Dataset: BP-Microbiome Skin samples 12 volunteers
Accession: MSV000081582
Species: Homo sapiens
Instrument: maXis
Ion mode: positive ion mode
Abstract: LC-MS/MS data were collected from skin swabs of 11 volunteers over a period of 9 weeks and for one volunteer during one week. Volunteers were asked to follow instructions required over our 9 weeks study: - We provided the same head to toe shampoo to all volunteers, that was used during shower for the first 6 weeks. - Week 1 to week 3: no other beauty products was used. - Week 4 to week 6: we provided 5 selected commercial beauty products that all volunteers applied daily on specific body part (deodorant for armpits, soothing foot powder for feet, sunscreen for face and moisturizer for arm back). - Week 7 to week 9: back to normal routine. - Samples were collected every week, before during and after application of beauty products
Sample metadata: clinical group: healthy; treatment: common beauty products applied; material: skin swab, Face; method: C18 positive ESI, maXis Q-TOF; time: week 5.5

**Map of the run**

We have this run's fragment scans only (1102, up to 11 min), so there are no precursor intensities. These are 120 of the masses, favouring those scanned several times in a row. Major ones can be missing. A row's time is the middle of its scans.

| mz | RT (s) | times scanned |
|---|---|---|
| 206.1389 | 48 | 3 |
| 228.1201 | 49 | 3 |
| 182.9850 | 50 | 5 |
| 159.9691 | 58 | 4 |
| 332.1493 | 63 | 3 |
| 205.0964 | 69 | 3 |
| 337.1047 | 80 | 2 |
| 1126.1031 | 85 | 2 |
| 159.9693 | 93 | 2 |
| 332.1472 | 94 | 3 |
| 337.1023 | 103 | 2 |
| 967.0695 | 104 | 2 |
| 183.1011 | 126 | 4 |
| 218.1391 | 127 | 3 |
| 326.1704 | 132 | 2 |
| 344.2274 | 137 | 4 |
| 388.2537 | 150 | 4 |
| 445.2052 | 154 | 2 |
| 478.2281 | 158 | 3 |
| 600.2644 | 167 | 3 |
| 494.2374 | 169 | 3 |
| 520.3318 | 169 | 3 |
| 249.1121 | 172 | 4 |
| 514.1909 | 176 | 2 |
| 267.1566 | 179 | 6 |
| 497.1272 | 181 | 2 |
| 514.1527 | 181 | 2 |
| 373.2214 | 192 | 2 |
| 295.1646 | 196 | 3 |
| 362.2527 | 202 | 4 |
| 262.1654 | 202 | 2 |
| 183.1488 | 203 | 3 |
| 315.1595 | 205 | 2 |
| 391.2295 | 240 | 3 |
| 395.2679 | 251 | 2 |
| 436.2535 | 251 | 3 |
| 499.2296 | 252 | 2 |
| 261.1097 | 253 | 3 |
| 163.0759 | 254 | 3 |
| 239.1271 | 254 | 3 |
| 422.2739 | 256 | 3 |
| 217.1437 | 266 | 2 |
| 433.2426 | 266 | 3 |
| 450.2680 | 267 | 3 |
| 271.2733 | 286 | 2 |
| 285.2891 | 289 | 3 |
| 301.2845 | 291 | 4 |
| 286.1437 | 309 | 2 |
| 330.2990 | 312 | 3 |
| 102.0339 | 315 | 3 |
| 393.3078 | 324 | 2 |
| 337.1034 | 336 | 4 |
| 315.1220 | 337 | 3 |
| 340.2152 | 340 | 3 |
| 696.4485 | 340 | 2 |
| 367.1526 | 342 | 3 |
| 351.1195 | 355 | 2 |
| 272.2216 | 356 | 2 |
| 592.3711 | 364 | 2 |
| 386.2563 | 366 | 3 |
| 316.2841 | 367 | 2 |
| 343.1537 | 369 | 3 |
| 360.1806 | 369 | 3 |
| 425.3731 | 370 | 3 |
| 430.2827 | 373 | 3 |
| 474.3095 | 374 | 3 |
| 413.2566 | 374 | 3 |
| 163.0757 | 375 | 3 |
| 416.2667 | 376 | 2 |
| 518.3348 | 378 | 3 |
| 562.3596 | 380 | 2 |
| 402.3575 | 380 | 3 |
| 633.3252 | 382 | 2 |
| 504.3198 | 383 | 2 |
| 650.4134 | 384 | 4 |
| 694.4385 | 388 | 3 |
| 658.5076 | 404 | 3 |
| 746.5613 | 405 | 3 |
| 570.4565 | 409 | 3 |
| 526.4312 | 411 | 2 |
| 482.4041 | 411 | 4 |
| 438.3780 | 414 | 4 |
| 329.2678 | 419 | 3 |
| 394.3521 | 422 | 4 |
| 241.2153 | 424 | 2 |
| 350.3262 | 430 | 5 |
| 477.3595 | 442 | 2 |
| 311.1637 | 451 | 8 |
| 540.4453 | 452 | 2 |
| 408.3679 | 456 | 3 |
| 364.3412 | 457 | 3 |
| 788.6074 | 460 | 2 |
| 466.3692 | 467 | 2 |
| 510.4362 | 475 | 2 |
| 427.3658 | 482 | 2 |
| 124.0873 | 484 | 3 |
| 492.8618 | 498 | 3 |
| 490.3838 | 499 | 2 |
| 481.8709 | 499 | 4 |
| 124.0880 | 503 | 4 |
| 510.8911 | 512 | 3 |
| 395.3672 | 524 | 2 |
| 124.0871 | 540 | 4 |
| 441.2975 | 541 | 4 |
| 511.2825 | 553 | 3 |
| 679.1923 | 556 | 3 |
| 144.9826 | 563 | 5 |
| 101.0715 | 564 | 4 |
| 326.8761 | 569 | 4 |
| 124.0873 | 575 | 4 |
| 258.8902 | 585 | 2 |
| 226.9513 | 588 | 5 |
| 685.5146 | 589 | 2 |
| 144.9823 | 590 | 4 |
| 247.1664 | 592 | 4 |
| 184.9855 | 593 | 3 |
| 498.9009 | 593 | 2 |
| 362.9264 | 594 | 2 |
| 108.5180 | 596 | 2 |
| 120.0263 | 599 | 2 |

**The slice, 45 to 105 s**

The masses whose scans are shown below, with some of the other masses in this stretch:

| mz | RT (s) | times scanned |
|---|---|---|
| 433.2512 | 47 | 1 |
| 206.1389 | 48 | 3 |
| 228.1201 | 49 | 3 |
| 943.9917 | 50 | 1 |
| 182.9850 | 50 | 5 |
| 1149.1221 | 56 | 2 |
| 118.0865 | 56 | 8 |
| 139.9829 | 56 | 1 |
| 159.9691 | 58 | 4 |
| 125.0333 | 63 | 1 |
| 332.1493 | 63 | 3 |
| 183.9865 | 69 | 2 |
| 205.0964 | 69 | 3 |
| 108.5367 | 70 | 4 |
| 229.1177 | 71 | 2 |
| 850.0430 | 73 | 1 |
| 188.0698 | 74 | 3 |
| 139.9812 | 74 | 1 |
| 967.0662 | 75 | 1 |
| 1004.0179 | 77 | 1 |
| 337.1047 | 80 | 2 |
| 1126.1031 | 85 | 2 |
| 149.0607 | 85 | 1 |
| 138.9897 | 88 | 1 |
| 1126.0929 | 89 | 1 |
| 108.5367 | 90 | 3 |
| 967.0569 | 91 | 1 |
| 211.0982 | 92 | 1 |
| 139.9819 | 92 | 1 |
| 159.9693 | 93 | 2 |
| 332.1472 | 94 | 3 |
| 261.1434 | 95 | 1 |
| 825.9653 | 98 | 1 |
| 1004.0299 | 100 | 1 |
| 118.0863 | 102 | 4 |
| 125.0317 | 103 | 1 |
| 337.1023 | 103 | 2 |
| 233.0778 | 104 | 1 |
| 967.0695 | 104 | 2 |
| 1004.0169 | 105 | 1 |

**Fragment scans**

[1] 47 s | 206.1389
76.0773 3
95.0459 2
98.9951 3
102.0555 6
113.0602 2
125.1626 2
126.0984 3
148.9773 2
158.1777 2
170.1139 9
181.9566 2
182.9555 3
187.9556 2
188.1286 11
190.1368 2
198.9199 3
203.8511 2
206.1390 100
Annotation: Ion C9H20NO4+, likely [M+H]+ of C9H19NO4; structure open.

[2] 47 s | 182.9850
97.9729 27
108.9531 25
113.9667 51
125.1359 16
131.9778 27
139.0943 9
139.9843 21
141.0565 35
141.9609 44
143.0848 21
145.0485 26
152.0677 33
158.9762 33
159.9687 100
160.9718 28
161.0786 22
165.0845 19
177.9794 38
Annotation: Reads as inorganic or metal-containing ion. Estimated probability 0.80.

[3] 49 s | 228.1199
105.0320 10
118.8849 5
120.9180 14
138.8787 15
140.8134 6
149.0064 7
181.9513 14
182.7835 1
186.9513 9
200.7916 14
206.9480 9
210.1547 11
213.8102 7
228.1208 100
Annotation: Appears at about the same time as scan 1, and the two masses fit one molecule, C9H19NO4, as [M+H]+ there and [M+Na]+ here. So this ion is probably C9H19NNaO4+.

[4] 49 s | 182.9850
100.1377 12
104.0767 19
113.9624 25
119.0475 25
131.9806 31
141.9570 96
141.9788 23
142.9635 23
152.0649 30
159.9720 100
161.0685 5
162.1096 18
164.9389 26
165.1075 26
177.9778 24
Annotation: Reads as inorganic or metal-containing ion. This scan alone may not settle the call. Estimated probability 0.78.

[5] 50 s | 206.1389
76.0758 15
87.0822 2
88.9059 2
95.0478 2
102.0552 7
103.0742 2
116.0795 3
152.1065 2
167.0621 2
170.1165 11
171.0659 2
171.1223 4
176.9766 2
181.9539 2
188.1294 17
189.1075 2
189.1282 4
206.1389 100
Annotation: [M+H]+ of C9H19NO4; best candidate, uncertain: Dexpanthenol, CC(C)(CO)C(O)C(=O)NCCCO. This scan alone may not settle the call. Estimated probability 0.52.
Annotated peaks:
76.0758 C3H10NO+
95.0478 C6H7O+
102.0552 C4H8NO2+
103.0742 C5H11O2+
152.1065 C9H14NO+ (3 H2O lost)
170.1165 C9H16NO2+ (2 H2O lost)
188.1294 C9H18NO3+ (H2O lost)
206.1389 C9H20NO4+ (precursor)
Possible structures for C9H19NO4 [M+H]+ (probability):
Dexpanthenol, CC(C)(CO)C(O)C(=O)NCCCO (0.52)
2,4-dihydroxy-N-(3-hydroxypropyl)-2,3-dimethylbutanamide, CC(CO)C(C)(O)C(=O)NCCCO (0.04)
none of these (0.44)

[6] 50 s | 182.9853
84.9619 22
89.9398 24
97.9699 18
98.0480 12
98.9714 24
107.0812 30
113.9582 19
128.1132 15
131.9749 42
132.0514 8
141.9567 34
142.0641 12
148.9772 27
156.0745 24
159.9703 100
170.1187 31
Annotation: Reads as inorganic or metal-containing ion. This scan alone may not settle the call. Estimated probability 0.74.

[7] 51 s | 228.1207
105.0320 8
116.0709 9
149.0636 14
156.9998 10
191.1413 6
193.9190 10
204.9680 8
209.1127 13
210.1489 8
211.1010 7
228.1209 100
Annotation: Elutes with scan 5, and the two masses fit one molecule, C9H19NO4, as [M+H]+ there and [M+Na]+ here. So this ion is probably C9H19NNaO4+.

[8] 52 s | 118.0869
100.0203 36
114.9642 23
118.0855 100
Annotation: Composition C5H12NO2+; not identified further.

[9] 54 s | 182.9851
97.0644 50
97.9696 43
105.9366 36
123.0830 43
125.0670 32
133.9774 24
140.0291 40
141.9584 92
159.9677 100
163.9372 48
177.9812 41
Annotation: Reads as inorganic or metal-containing ion. This scan alone may not settle the call. Estimated probability 0.78.

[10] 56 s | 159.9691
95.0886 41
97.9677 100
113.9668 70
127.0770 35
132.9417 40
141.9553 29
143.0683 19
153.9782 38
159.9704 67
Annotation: Tentative composition C4H2NO4S+. This scan alone may not settle the call.

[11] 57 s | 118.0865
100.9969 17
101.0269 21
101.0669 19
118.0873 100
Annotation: Tentative composition C5H12NO2+.

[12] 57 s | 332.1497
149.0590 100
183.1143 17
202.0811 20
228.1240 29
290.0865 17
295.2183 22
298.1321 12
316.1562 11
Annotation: Tentative composition C18H22NO5+. Estimated probability 0.59.
Annotated peaks:
149.0590 C9H9O2+
228.1240 C11H18NO4+

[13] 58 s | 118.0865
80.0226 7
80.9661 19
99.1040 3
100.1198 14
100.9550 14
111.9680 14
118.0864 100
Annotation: Tentative composition C5H12NO2+.

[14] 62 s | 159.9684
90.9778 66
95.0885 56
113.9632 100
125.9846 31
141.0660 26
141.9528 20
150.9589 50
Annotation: Tentative composition C4H2NO4S+. This scan alone may not settle the call. Some main peaks are unassigned, so the spectrum may be mixed.

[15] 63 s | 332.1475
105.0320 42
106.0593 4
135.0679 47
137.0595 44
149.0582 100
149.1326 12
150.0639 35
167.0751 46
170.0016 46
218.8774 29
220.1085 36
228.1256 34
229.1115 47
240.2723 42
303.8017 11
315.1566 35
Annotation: Composition C18H22NO5+; not identified further. This scan alone may not settle the call. Estimated probability 0.92.
Annotated peaks:
105.0320 C7H5O+
137.0595 C8H9O2+
149.0582 C9H9O2+
149.1326 C11H17+

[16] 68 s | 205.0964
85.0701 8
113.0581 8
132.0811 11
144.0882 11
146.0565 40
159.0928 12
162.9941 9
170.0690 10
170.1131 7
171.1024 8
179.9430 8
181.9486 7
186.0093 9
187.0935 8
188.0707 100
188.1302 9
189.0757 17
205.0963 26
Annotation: Ion C11H13N2O2+, likely [M+H]+ of C11H12N2O2; structure open. Estimated probability 0.90.
Annotated peaks:
132.0811 C9H10N+ (C2H3NO2 lost)
159.0928 C10H11N2+ (CH2O2 lost)
188.0707 C11H10NO2+ (NH3 lost)
205.0963 C11H13N2O2+ (precursor)
Possible structures for C11H12N2O2 [M+H]+ (probability):
Tryptophan, NC(Cc1c[nH]c2ccccc12)C(=O)O (0.24)
2-(1H-indol-3-ylmethylamino)acetic acid, O=C(O)CNCc1c[nH]c2ccccc12 (0.03)
none of these (0.73)

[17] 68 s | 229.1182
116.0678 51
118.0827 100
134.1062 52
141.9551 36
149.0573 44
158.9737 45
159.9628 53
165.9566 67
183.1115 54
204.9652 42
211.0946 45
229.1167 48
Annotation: Composition C10H17N2O4+; not identified further. This scan alone may not settle the call. Some main peaks are unassigned, so the spectrum may be mixed.

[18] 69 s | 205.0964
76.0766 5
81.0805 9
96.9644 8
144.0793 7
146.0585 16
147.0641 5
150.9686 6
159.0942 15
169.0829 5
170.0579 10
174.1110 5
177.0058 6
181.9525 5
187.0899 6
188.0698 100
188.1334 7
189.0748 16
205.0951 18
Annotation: Ion C11H13N2O2+, likely [M+H]+ of C11H12N2O2; structure open. This scan alone may not settle the call. Estimated probability 0.85.
Annotated peaks:
144.0793 C10H10N+ (CH3NO2 lost)
146.0585 C9H8NO+ (C2H5NO lost)
188.0698 C11H10NO2+ (NH3 lost)
205.0951 C11H13N2O2+ (precursor)
Possible structures for C11H12N2O2 [M+H]+ (probability):
Tryptophan, NC(Cc1c[nH]c2ccccc12)C(=O)O (0.21)
2-(1H-indol-3-ylmethylamino)acetic acid, O=C(O)CNCc1c[nH]c2ccccc12 (0.11)
none of these (0.68)

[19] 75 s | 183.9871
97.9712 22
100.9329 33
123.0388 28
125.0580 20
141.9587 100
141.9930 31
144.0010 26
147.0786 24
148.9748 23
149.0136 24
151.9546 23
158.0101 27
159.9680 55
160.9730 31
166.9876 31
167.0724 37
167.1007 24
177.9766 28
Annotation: Reads as inorganic or metal-containing ion. This scan alone may not settle the call. Estimated probability 0.78.

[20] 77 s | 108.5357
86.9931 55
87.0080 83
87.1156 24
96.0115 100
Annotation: Reads as inorganic or metal-containing ion. This scan alone may not settle the call. Estimated probability 0.58.

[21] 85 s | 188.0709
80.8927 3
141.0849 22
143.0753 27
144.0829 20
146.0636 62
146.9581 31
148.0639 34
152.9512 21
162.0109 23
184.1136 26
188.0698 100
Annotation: This mass peaks at the same time as that of scan 16, and the two masses fit one molecule, C11H12N2O2, as [M+H]+ there and [M+H-NH3]+ here. That would make the ion C11H10NO2+.

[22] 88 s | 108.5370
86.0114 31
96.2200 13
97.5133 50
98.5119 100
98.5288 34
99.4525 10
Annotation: Reads as inorganic or metal-containing ion. This scan alone may not settle the call. Estimated probability 0.76.

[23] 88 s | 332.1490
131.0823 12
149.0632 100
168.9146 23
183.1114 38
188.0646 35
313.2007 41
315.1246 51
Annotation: Tentative composition C18H22NO5+. This scan alone may not settle the call. Some main peaks are unassigned, so the spectrum may be mixed.

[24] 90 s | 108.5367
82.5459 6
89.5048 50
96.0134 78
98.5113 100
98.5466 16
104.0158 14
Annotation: Reads as inorganic or metal-containing ion. This scan alone may not settle the call. Estimated probability 0.56.

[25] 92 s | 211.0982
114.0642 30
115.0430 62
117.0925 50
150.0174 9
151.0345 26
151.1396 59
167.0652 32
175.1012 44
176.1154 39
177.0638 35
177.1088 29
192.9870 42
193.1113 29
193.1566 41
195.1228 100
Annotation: Composition C11H15O4+; not identified further. This scan alone may not settle the call. Some main peaks are unassigned, so the spectrum may be mixed.

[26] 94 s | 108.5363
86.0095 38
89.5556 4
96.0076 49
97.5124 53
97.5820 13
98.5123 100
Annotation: Reads as inorganic or metal-containing ion. This scan alone may not settle the call. Estimated probability 0.55.

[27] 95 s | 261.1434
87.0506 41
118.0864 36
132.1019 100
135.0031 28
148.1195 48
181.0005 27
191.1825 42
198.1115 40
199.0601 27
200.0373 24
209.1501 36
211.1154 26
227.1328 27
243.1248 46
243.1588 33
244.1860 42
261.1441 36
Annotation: Composition C11H21N2O5+; not identified further. This scan alone may not settle the call.

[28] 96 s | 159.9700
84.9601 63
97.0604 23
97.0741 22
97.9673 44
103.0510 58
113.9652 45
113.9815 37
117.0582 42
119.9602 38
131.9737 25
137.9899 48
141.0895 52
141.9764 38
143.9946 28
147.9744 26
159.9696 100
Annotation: Tentative composition C4H2NO4S+. This scan alone may not settle the call. Some main peaks are unassigned, so the spectrum may be mixed.

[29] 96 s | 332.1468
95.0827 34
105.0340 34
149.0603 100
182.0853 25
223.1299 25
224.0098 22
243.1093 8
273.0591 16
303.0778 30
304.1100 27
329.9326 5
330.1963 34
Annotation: Tentative composition C18H22NO5+. This scan alone may not settle the call. Some main peaks are unassigned, so the spectrum may be mixed.

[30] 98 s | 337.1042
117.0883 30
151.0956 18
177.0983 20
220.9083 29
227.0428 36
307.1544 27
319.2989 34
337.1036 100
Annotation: Tentative composition C18H18NaO5+. Another ion of the same compound would help confirm this. Some main peaks are unassigned, so the spectrum may be mixed.

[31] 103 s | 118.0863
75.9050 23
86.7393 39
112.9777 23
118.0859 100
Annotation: Composition C5H12NO2+; not identified further. This scan alone may not settle the call.

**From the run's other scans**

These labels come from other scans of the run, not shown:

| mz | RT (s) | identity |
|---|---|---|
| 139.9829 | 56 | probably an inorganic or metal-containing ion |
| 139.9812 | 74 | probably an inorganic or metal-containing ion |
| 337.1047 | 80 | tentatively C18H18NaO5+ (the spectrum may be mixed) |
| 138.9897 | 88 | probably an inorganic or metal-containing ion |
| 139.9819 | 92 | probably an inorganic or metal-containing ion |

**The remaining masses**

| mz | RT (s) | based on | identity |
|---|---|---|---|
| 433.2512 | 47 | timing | probably [2M+Na]+ of the molecule that gives 206.1389 (tentatively Dexpanthenol) |
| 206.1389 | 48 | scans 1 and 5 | tentatively Dexpanthenol, C9H19NO4 [M+H]+ |
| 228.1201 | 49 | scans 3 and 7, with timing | probably [M+Na]+ of the molecule that gives 206.1389 (tentatively Dexpanthenol) |
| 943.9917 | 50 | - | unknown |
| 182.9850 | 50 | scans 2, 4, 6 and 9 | probably an inorganic or metal-containing ion |
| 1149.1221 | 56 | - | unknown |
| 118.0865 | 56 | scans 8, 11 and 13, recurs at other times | probably C5H12NO2+ (perhaps background, or a peak's tail) |
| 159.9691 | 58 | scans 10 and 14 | tentatively C4H2NO4S+ |
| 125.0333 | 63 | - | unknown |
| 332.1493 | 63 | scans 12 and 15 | tentatively C18H22NO5+ |
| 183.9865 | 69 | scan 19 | probably an inorganic or metal-containing ion |
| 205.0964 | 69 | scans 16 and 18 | probably C11H12N2O2 [M+H]+ |
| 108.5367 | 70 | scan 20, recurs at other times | probably an inorganic or metal-containing ion (perhaps background, or a peak's tail) |
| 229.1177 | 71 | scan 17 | probably C10H17N2O4+ (the spectrum may be mixed) |
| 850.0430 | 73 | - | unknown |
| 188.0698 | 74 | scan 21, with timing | probably [M+H-NH3]+ of the molecule that gives 205.0964 (C11H12N2O2) |
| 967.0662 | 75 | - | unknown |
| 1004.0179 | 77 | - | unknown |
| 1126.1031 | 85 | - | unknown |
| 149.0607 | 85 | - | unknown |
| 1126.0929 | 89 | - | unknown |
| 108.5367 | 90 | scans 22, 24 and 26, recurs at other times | probably an inorganic or metal-containing ion (perhaps background, or a peak's tail) |
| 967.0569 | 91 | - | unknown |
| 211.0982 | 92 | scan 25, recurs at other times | probably C11H15O4+ (the spectrum may be mixed) (perhaps background, or a peak's tail) |
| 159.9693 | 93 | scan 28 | tentatively C4H2NO4S+ (the spectrum may be mixed) |
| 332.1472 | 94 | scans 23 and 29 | tentatively C18H22NO5+ (the spectrum may be mixed) |
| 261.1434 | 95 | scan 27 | probably C11H21N2O5+ |
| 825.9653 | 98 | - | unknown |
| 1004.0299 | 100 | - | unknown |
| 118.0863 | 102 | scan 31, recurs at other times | probably C5H12NO2+ (perhaps background, or a peak's tail) |
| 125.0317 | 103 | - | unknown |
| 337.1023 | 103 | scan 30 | tentatively C18H18NaO5+ (the spectrum may be mixed) |
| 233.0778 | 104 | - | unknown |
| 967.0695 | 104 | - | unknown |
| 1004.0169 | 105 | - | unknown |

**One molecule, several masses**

- At 48 s, 3 masses probably come from one molecule, tentatively Dexpanthenol (C9H19NO4): 206.1389 [M+H]+, 228.1201 [M+Na]+ and 433.2512 [2M+Na]+.
- At 69 s, 2 masses probably come from one molecule, C11H12N2O2: 205.0964 [M+H]+ and 188.0698 [M+H-NH3]+.